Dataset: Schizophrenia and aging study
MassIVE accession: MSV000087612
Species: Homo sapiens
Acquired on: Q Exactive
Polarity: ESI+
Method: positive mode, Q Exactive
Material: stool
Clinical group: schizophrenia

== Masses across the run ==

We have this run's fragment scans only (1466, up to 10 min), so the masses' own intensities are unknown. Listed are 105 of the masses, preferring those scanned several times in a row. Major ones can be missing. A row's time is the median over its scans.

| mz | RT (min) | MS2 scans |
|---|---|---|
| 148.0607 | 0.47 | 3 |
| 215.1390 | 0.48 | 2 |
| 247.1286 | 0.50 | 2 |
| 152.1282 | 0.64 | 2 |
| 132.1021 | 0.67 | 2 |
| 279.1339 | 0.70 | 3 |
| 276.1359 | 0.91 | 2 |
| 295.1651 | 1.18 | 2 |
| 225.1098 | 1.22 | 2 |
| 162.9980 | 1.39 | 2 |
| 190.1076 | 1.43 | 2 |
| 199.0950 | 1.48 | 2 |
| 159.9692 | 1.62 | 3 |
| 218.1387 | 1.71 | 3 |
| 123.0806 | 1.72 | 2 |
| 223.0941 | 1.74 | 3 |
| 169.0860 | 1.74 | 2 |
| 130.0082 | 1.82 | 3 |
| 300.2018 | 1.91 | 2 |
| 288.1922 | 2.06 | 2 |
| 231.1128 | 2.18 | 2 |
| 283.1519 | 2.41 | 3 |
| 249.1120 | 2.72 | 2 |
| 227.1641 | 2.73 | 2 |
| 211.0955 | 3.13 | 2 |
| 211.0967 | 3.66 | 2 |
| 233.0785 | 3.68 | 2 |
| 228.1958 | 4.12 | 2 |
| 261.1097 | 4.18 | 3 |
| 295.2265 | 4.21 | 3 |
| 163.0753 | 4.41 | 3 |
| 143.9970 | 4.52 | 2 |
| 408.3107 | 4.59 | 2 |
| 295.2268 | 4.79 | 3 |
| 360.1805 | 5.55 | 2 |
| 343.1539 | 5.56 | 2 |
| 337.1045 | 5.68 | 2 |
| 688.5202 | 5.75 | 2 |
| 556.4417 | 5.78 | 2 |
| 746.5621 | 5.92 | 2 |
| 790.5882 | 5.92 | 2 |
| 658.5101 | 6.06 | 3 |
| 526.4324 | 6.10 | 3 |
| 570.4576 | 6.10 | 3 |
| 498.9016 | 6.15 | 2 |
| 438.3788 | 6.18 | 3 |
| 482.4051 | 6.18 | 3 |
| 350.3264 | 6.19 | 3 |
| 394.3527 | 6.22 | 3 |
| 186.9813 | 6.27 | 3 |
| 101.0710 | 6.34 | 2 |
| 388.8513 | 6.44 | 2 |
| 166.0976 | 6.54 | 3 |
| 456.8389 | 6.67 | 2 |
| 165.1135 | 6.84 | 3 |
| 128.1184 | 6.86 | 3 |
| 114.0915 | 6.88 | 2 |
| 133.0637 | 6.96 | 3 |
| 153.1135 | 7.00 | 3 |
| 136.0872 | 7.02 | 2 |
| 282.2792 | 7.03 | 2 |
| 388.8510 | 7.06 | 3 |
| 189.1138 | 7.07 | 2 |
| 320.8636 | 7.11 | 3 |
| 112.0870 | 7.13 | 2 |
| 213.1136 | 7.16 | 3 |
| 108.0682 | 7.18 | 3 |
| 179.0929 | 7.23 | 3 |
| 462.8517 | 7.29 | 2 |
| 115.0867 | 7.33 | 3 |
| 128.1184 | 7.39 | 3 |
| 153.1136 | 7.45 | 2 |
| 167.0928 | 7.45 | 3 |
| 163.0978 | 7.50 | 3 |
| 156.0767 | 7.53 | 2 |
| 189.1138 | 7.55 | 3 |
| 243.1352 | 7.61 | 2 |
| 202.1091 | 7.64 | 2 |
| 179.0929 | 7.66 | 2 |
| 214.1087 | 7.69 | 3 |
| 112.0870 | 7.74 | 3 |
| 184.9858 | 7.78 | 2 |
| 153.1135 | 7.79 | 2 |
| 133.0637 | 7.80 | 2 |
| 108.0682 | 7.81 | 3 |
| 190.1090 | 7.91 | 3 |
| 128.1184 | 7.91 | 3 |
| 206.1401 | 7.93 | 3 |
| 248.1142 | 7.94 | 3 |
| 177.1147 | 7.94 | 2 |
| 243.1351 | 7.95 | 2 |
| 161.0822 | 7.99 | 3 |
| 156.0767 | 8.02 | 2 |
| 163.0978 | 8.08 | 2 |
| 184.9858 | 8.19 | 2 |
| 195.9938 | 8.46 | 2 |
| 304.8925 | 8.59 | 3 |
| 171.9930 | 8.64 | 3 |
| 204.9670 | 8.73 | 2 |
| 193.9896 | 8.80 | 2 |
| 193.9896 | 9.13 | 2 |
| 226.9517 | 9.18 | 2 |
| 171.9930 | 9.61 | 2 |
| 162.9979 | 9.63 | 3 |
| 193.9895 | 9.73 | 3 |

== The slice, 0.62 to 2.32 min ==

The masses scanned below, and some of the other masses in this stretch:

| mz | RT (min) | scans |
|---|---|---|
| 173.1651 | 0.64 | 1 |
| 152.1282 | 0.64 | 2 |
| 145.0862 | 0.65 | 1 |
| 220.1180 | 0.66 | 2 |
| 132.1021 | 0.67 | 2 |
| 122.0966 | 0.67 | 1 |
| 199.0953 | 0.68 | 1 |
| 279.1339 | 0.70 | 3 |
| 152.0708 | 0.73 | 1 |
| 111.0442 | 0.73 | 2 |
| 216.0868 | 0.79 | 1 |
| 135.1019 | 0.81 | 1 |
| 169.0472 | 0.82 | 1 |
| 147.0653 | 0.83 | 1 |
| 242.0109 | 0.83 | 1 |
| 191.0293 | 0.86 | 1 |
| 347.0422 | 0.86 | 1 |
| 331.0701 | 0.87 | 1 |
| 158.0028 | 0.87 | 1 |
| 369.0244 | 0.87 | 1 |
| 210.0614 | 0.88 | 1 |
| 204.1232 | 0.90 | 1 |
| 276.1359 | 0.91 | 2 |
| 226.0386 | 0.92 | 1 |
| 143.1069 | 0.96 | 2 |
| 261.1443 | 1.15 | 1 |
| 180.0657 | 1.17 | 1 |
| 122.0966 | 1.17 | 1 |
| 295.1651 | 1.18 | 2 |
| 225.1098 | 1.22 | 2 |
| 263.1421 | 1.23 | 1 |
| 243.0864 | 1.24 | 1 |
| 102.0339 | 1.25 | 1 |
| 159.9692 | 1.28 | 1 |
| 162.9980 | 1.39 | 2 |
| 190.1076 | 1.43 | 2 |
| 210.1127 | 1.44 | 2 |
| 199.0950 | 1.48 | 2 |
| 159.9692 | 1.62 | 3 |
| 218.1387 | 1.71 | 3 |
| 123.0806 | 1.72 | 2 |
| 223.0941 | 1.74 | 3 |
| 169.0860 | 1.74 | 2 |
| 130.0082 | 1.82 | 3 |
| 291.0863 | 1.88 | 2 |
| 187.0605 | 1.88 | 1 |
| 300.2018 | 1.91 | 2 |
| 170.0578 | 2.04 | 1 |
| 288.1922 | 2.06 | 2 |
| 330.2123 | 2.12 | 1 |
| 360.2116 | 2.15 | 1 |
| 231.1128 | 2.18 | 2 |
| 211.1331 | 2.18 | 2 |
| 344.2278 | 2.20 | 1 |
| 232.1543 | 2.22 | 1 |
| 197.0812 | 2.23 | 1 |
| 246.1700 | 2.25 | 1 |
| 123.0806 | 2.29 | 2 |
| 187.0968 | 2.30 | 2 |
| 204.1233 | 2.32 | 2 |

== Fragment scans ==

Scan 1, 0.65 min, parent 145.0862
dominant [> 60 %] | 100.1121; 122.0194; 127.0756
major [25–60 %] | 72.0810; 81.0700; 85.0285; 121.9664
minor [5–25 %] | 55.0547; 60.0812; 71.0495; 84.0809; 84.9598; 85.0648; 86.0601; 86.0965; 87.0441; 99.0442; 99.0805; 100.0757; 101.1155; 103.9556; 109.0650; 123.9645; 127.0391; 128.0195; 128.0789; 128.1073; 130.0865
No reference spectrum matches. No formula scored well. Precursor loses H2O to 127.0756, C2H6O to 99.0442, C2H4O2 to 85.0648, CH2O2 + H2O to 81.0700. Fragments with one fitting formula: 127.0756 C7H11O2+, 100.0757 C5H10NO+, 99.0805 C6H11O+, 99.0442 C5H7O2+, 87.0441 C4H7O2+, 86.0601 C4H8NO+, 85.0648 C5H9O+, 85.0285 C4H5O2+, 84.0809 C5H10N+, 81.0700 C6H9+, 72.0810 C4H10N+, 71.0495 C4H7O+, 55.0547 C4H7+.

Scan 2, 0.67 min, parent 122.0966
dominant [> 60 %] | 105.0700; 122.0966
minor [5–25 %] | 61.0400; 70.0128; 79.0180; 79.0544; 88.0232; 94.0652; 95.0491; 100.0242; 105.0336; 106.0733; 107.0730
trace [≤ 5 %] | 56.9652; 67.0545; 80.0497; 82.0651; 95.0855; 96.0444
Likely formula C8H11N ([M+H]+, ion C8H12N+).
Possible structures for C8H11N [M+H]+ (probability):
Phenethylamine, NCCc1ccccc1, p=15%
2,6-Xylidine, Cc1cccc(C)c1N, p=6%
none of these, p=79%
Assigned peaks:
122.0966 = precursor
105.0700 = C8H9+ loss of NH3
95.0855 = C7H11+ loss of HCN
94.0652 = C6H8N+ loss of C2H4
82.0651 = C5H8N+ loss of C3H4
79.0544 = C6H7+ loss of C2H5N
67.0545 = C5H7+ loss of C3H5N

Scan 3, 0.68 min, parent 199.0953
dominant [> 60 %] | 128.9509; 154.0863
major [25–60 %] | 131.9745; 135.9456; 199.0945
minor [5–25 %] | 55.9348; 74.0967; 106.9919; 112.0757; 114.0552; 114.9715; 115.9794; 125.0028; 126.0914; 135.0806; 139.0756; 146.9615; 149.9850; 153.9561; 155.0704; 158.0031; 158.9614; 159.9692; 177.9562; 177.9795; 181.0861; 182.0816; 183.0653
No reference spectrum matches. No formula scored well. Precursor loses CH2O2 + H2O to 135.0806. Fragments with one fitting formula: 155.0704 C8H11O3+, 154.0863 C8H12NO2+, 139.0756 C8H11O2+, 135.0806 C9H11O+, 126.0914 C7H12NO+.

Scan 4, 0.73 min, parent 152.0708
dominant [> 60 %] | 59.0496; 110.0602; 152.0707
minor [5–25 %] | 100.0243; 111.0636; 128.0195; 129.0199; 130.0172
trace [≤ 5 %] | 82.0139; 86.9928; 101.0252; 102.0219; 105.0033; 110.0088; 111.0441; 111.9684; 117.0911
[M+H]+ of C8H9NO2, probably Acetaminophen, CC(=O)Nc1ccc(O)cc1. Class: Phenols.
Possible structures for C8H9NO2 [M+H]+ (probability):
Acetaminophen, CC(=O)Nc1ccc(O)cc1, p=89%
none of these, p=11%
Assigned peaks:
152.0707 = precursor
110.0602 = C6H8NO+ loss of C2H2O
59.0496 = C3H7O+ loss of C5H3NO

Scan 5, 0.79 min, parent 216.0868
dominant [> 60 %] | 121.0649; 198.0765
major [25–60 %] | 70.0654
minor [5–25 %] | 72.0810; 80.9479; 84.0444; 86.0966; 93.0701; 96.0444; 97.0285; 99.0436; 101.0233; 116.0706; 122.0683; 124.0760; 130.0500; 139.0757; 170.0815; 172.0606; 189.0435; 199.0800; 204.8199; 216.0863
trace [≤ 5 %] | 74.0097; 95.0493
[M+H]+ of C9H13NO5, probably Succinyl-L-proline, O=C(O)CCC(=O)N1CCCC1C(=O)O. Class: Carboxylic acids and derivatives.
Possible structures for C9H13NO5 [M+H]+ (probability):
Succinyl-L-proline, O=C(O)CCC(=O)N1CCCC1C(=O)O, p=86%
none of these, p=14%
Assigned peaks:
216.0863 = precursor
198.0765 = C9H12NO4+ loss of H2O
172.0606 = C7H10NO4+ loss of C2H4O
170.0815 = C8H12NO3+ loss of CH2O2
139.0757 = C8H11O2+ loss of CH3NO3
130.0500 = C5H8NO3+ loss of C4H6O2
124.0760 = C7H10NO+ loss of C2H4O4
121.0649 = C8H9O+ loss of CH5NO4
116.0706 = C5H10NO2+ (piece *N1CCCC1C(=O)O)
101.0233 = C4H5O3+ (piece *C(=O)CCC(=O)O)
99.0436 = C5H7O2+ loss of C4H7NO3
97.0285 = C5H5O2+ loss of C4H9NO3
96.0444 = C5H6NO+ loss of C4H8O4
95.0493 = C6H7O+ loss of C3H7NO4
93.0701 = C7H9+ loss of C2H5NO5
86.0966 = C5H12N+ loss of C4H2O5
84.0444 = C4H6NO+ loss of C5H8O4
72.0810 = C4H10N+ loss of C5H4O5
70.0654 = C4H8N+ pyrrolinium (proline/pyrrolidine immonium)

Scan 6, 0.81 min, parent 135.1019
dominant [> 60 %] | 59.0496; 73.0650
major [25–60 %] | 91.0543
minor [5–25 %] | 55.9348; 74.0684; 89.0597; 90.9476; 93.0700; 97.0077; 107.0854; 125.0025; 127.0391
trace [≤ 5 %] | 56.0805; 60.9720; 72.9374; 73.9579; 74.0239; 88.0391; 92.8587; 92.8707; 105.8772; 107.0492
[M+H]+ of C6H14O3, probably 2-(2-Ethoxyethoxy)ethanol, CCOCCOCCO. Class: Organooxygen compounds.
Possible structures for C6H14O3 [M+H]+ (probability):
2-(2-Ethoxyethoxy)ethanol, CCOCCOCCO, p=76%
none of these, p=24%
Assigned peaks:
89.0597 = C4H9O2+ loss of C2H6O
73.0650 = C4H9O+ (piece *CCOCC)
59.0496 = C3H7O+ loss of C3H8O2

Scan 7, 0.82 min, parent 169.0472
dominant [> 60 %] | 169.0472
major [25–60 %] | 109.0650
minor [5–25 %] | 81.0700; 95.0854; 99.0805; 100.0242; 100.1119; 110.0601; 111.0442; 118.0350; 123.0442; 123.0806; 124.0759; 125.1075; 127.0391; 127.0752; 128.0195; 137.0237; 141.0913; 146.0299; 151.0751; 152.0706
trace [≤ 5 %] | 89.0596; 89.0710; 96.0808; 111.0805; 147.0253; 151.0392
Composition C6H10NaO4+; not identified further. Another ion of the same compound would help confirm this. Much of the strong signal is not assigned to this ion.

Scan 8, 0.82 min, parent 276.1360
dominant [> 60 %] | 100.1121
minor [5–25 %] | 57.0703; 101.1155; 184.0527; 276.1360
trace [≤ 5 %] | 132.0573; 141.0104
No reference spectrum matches. Ranked ion formulas (unconfirmed): C12H23NO4P+ 0.62. Under C12H23NO4P+: assigned ions: 100.1121 C6H14N+, 57.0703 C4H9+.

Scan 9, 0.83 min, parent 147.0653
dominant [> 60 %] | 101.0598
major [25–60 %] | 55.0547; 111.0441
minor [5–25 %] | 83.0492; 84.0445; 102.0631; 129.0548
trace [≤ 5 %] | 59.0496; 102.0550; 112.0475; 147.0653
Neutral formula C6H10O4 ([M+H]+); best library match adipic acid, SMILES O=C(O)CCCCC(=O)O. No standard was run, so an isomer is possible. Class: Lipids and lipid-like molecules / Fatty Acyls.
Assigned peaks:
147.0653 = precursor
129.0548 = C6H9O3+ loss of H2O
111.0441 = C6H7O2+ loss of 2 H2O
101.0598 = C5H9O2+ loss of CH2O2
83.0492 = C5H7O+ loss of CH2O2 + H2O
59.0496 = C3H7O+ loss of C3H4O3
55.0547 = C4H7+ loss of C2H4O4

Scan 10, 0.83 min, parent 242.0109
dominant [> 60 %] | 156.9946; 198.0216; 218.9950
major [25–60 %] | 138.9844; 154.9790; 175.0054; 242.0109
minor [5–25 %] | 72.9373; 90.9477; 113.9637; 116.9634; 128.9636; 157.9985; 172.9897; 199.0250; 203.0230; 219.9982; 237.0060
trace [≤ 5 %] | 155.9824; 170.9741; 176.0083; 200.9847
Likely iron adduct ion: FeC8H12NO4+.

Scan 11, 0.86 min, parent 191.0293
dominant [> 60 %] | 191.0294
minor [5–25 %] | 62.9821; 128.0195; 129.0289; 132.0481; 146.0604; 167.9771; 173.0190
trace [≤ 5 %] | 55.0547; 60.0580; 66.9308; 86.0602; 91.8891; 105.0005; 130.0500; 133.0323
Appears at about the same time as scan 9, and the two masses fit one molecule, C6H10O4, as [M+H]+ there and [M+2Na-H]+ here. From this scan alone: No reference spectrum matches. No formula scored well. Precursor loses H2O to 173.0190.

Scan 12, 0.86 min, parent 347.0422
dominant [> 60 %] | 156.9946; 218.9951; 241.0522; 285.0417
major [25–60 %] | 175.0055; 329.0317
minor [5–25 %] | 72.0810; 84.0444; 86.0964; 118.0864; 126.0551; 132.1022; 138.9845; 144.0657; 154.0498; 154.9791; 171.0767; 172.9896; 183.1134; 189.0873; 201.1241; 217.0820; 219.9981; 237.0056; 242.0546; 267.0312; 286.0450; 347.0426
Likely metal adduct ion.

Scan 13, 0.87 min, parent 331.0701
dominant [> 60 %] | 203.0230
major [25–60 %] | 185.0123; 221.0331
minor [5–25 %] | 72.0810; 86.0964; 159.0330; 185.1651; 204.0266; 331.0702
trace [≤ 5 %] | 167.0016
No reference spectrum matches. No formula scored well. Precursor loses C6H10O4 to 185.0123. Fragments with one fitting formula: 86.0964 C5H12N+, 72.0810 C4H10N+.

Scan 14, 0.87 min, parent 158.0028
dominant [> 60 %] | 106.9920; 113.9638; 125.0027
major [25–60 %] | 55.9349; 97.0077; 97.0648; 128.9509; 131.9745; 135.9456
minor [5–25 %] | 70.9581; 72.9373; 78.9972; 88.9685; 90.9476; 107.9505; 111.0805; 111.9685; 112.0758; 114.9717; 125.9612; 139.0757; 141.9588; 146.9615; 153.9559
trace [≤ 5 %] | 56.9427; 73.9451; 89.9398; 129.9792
Likely iron adduct ion: FeC5H10O2+.

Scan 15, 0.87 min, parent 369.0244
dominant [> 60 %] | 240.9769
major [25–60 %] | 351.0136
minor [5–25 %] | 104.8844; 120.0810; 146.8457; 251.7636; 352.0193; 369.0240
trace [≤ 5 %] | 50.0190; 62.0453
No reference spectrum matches. Ranked ion formulas (unconfirmed): C15H15BrFN2O3+ 0.55. If right, neutral C15H14BrFN2O3, [M+H]+. Under C15H15BrFN2O3+: assigned product ions: 351.0136 C15H13BrFN2O2+, 240.9769 C9H7BrFN2+, 120.0810 C8H10N+. Precursor loses H2O to 351.0136.

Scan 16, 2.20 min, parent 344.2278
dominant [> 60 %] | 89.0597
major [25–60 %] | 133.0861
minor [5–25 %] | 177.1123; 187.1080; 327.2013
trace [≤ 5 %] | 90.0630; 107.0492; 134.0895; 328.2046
heptaethylene glycol, OCCOCCOCCOCCOCCOCCOCCO; C14H30O8, [M+NH4]+. No standard was run. Class: Organooxygen compounds.
Possible structures for C14H30O8 [M+NH4]+ (probability):
heptaethylene glycol, OCCOCCOCCOCCOCCOCCOCCO, p=96%
none of these, p=4%
Assigned peaks:
327.2013 = C14H31O8+ loss of NH3
177.1123 = C8H17O4+ (piece *CCOCCOCCOCCO)
133.0861 = C6H13O3+ (piece *CCOCCOCCO)
89.0597 = C4H9O2+ (piece *CCOCCO)

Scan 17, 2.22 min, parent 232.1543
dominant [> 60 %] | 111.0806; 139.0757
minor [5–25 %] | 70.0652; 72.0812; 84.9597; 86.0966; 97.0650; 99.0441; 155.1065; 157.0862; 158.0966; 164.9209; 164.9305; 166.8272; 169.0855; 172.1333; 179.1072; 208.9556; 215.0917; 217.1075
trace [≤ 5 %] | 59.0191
Likely formula C11H18O4 ([M+NH4]+, ion C11H22NO4+).
Possible structures for C11H18O4 [M+NH4]+ (probability):
8-oxo-8-prop-2-enoxyoctanoic acid, C=CCOC(=O)CCCCCCC(=O)O, p=8%
1,5-dioxacyclotridecane-6,13-dione, O=C1CCCCCCC(=O)OCCCO1, p=8%
2-methyl-1,4-dioxacyclododecane-5,12-dione, CC1COC(=O)CCCCCCC(=O)O1, p=5%
none of these, p=79%
Assigned peaks:
179.1072 = C11H15O2+ loss of 2 H2O + NH3
172.1333 = C9H18NO2+ loss of C2H4O2
169.0855 = C9H13O3+
157.0862 = C8H13O3+ loss of C3H9NO
155.1065 = C9H15O2+ loss of C2H7NO2
139.0757 = C8H11O2+
111.0806 = C7H11O+ loss of C4H11NO3
99.0441 = C5H7O2+ loss of C6H15NO2
97.0650 = C6H9O+ loss of C5H13NO3

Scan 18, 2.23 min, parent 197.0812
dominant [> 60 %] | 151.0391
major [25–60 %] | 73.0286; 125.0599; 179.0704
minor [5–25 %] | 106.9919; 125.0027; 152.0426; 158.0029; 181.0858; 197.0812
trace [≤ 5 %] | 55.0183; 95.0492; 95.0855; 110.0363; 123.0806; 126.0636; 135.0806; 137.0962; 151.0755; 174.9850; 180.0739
Likely formula C10H12O4 ([M+H]+, ion C10H13O4+). Class: Organooxygen compounds.
Possible structures for C10H12O4 [M+H]+ (probability):
beta-Hydroxypropiovanillone, COc1cc(C(=O)CCO)ccc1O, p=12%
none of these, p=88%
Assigned peaks:
197.0812 = precursor
179.0704 = C10H11O3+ loss of H2O
151.0391 = C8H7O3+ loss of C2H6O
125.0599 = C7H9O2+ loss of C3H4O2
73.0286 = C3H5O2+ loss of C7H8O2

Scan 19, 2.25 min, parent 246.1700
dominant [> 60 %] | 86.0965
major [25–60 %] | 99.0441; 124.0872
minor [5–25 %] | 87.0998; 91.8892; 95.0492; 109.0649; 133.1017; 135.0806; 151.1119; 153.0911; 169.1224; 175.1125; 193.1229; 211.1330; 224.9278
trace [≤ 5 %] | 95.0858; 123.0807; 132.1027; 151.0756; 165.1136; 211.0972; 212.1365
Composition C12H24NO4+; not identified further.
Assigned peaks:
211.1330 = C12H19O3+ loss of H2O + NH3
193.1229 = C12H17O2+ loss of 2 H2O + NH3
175.1125 = C12H15O+
169.1224 = C10H17O2+ loss of C2H7NO2
153.0911 = C9H13O2+
151.1119 = C10H15O+
135.0806 = C9H11O+
133.1017 = C10H13+
123.0807 = C8H11O+
109.0649 = C7H9O+
99.0441 = C5H7O2+ loss of C7H17NO2
95.0492 = C6H7O+

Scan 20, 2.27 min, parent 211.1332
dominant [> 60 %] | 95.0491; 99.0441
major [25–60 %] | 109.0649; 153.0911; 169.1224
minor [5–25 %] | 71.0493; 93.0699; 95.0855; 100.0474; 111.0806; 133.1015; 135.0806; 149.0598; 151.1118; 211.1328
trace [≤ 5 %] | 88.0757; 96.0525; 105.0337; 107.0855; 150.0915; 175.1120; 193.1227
Composition C12H19O3+; not identified further.
Assigned peaks:
211.1328 = precursor
169.1224 = C10H17O2+ loss of C2H2O
153.0911 = C9H13O2+ loss of C3H6O
151.1118 = C10H15O+ loss of C2H4O2
149.0598 = C9H9O2+
135.0806 = C9H11O+ loss of C3H8O2
133.1015 = C10H13+ loss of C2H6O3
111.0806 = C7H11O+ loss of C5H8O2
109.0649 = C7H9O+ loss of C5H10O2
107.0855 = C8H11+ loss of C4H8O3
99.0441 = C5H7O2+ loss of C7H12O
95.0855 = C7H11+ loss of C5H8O3
95.0491 = C6H7O+ loss of C6H12O2
93.0699 = C7H9+ loss of C5H10O3
71.0493 = C4H7O+ loss of C8H12O2

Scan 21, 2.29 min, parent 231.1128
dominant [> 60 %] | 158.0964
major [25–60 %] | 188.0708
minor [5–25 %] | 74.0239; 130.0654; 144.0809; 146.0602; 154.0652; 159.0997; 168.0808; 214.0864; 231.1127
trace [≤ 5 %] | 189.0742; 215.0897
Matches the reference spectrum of Tetrahydroharman-3-carboxylic acid. Formula C13H14N2O2, ion [M+H]+, structure CC1NC(C(=O)O)Cc2c1[nH]c1ccccc21. Belongs to Alkaloids and derivatives > Harmala alkaloids.
Assigned peaks:
231.1127 = precursor
214.0864 = C13H12NO2+ loss of NH3
188.0708 = C11H10NO2+ loss of C2H5N
168.0808 = C12H10N+ loss of CH5NO2
158.0964 = C11H12N+ loss of C2H3NO2
154.0652 = C11H8N+ loss of C2H7NO2
146.0602 = C9H8NO+ loss of C4H7NO
144.0809 = C10H10N+ loss of C3H5NO2
130.0654 = C9H8N+ indolylmethyl (quinolinium)
74.0239 = C2H4NO2+ loss of C11H11N

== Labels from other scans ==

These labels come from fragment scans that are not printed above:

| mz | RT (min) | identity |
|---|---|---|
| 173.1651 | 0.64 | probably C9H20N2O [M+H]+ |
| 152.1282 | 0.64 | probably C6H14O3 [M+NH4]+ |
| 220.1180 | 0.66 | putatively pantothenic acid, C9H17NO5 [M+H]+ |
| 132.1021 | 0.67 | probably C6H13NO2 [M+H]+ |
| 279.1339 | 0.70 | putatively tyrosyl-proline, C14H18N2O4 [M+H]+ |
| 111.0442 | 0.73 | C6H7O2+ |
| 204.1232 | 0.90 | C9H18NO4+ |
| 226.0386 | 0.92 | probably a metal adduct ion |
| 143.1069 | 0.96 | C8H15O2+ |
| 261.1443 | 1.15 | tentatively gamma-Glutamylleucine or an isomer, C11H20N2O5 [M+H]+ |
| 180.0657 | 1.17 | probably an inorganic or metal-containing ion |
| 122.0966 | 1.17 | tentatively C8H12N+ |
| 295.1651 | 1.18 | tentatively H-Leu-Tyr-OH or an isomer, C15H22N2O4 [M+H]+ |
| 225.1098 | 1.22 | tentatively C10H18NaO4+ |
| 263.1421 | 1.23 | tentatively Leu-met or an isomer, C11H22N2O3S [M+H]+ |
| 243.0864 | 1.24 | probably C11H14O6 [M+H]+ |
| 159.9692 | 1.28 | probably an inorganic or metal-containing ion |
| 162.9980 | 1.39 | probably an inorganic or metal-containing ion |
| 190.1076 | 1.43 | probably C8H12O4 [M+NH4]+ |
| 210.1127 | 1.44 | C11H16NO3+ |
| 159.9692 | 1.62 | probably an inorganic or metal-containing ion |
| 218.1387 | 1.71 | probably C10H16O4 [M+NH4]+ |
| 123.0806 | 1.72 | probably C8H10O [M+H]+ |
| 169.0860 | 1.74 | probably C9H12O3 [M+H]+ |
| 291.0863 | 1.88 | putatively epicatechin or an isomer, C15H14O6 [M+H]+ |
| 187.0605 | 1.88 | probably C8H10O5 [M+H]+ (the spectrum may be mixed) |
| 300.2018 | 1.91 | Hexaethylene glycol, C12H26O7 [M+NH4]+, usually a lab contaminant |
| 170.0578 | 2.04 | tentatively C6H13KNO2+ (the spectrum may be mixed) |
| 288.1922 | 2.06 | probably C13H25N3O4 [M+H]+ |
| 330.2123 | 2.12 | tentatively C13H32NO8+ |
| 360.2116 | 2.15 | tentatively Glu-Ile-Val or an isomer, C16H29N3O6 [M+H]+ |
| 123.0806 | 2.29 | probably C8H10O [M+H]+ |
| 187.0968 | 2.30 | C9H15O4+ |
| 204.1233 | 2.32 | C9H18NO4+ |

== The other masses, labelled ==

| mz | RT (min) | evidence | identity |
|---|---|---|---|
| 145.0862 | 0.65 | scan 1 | unlabelled |
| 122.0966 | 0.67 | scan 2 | probably C8H11N [M+H]+ |
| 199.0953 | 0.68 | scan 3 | unlabelled |
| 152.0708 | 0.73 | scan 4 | likely Acetaminophen, C8H9NO2 [M+H]+ |
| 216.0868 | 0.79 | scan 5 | likely Succinyl-L-proline, C9H13NO5 [M+H]+ |
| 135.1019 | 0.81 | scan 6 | likely 2-(2-Ethoxyethoxy)ethanol, C6H14O3 [M+H]+, usually a lab contaminant |
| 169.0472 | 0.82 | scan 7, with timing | probably [M+Na]+ of the molecule that gives 147.0653 (putatively adipic acid) |
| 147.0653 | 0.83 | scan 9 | putatively adipic acid, C6H10O4 [M+H]+ |
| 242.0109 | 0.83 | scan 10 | probably an iron adduct ion |
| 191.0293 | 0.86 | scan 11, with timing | probably [M+2Na-H]+ of the molecule that gives 147.0653 (putatively adipic acid) |
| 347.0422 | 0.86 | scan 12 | probably a metal adduct ion |
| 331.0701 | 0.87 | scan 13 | unlabelled |
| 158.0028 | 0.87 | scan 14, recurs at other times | probably an iron adduct ion (perhaps background, or a peak's tail) |
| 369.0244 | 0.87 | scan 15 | unlabelled |
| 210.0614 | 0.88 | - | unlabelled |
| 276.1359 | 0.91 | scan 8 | unlabelled |
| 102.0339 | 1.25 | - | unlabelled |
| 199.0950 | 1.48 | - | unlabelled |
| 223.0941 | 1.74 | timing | probably [M+Na]+ of the molecule that gives 218.1387 (C10H16O4) |
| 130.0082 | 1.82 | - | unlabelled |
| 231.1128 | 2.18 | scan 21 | putatively Tetrahydroharman-3-carboxylic acid, C13H14N2O2 [M+H]+ |
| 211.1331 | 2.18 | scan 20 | C12H19O3+ |
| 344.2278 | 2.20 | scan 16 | heptaethylene glycol, C14H30O8 [M+NH4]+, usually a lab contaminant |
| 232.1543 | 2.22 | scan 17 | probably C11H18O4 [M+NH4]+ |
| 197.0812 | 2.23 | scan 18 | probably C10H12O4 [M+H]+ |
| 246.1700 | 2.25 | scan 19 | C12H24NO4+ |

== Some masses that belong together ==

- At 0.83 min, 3 masses probably come from one molecule, putatively adipic acid (C6H10O4): 147.0653 [M+H]+, 169.0472 [M+Na]+ and 191.0293 [M+2Na-H]+.
- At 1.71 min, 2 masses probably come from one molecule, C10H16O4: 218.1387 [M+NH4]+ and 223.0941 [M+Na]+.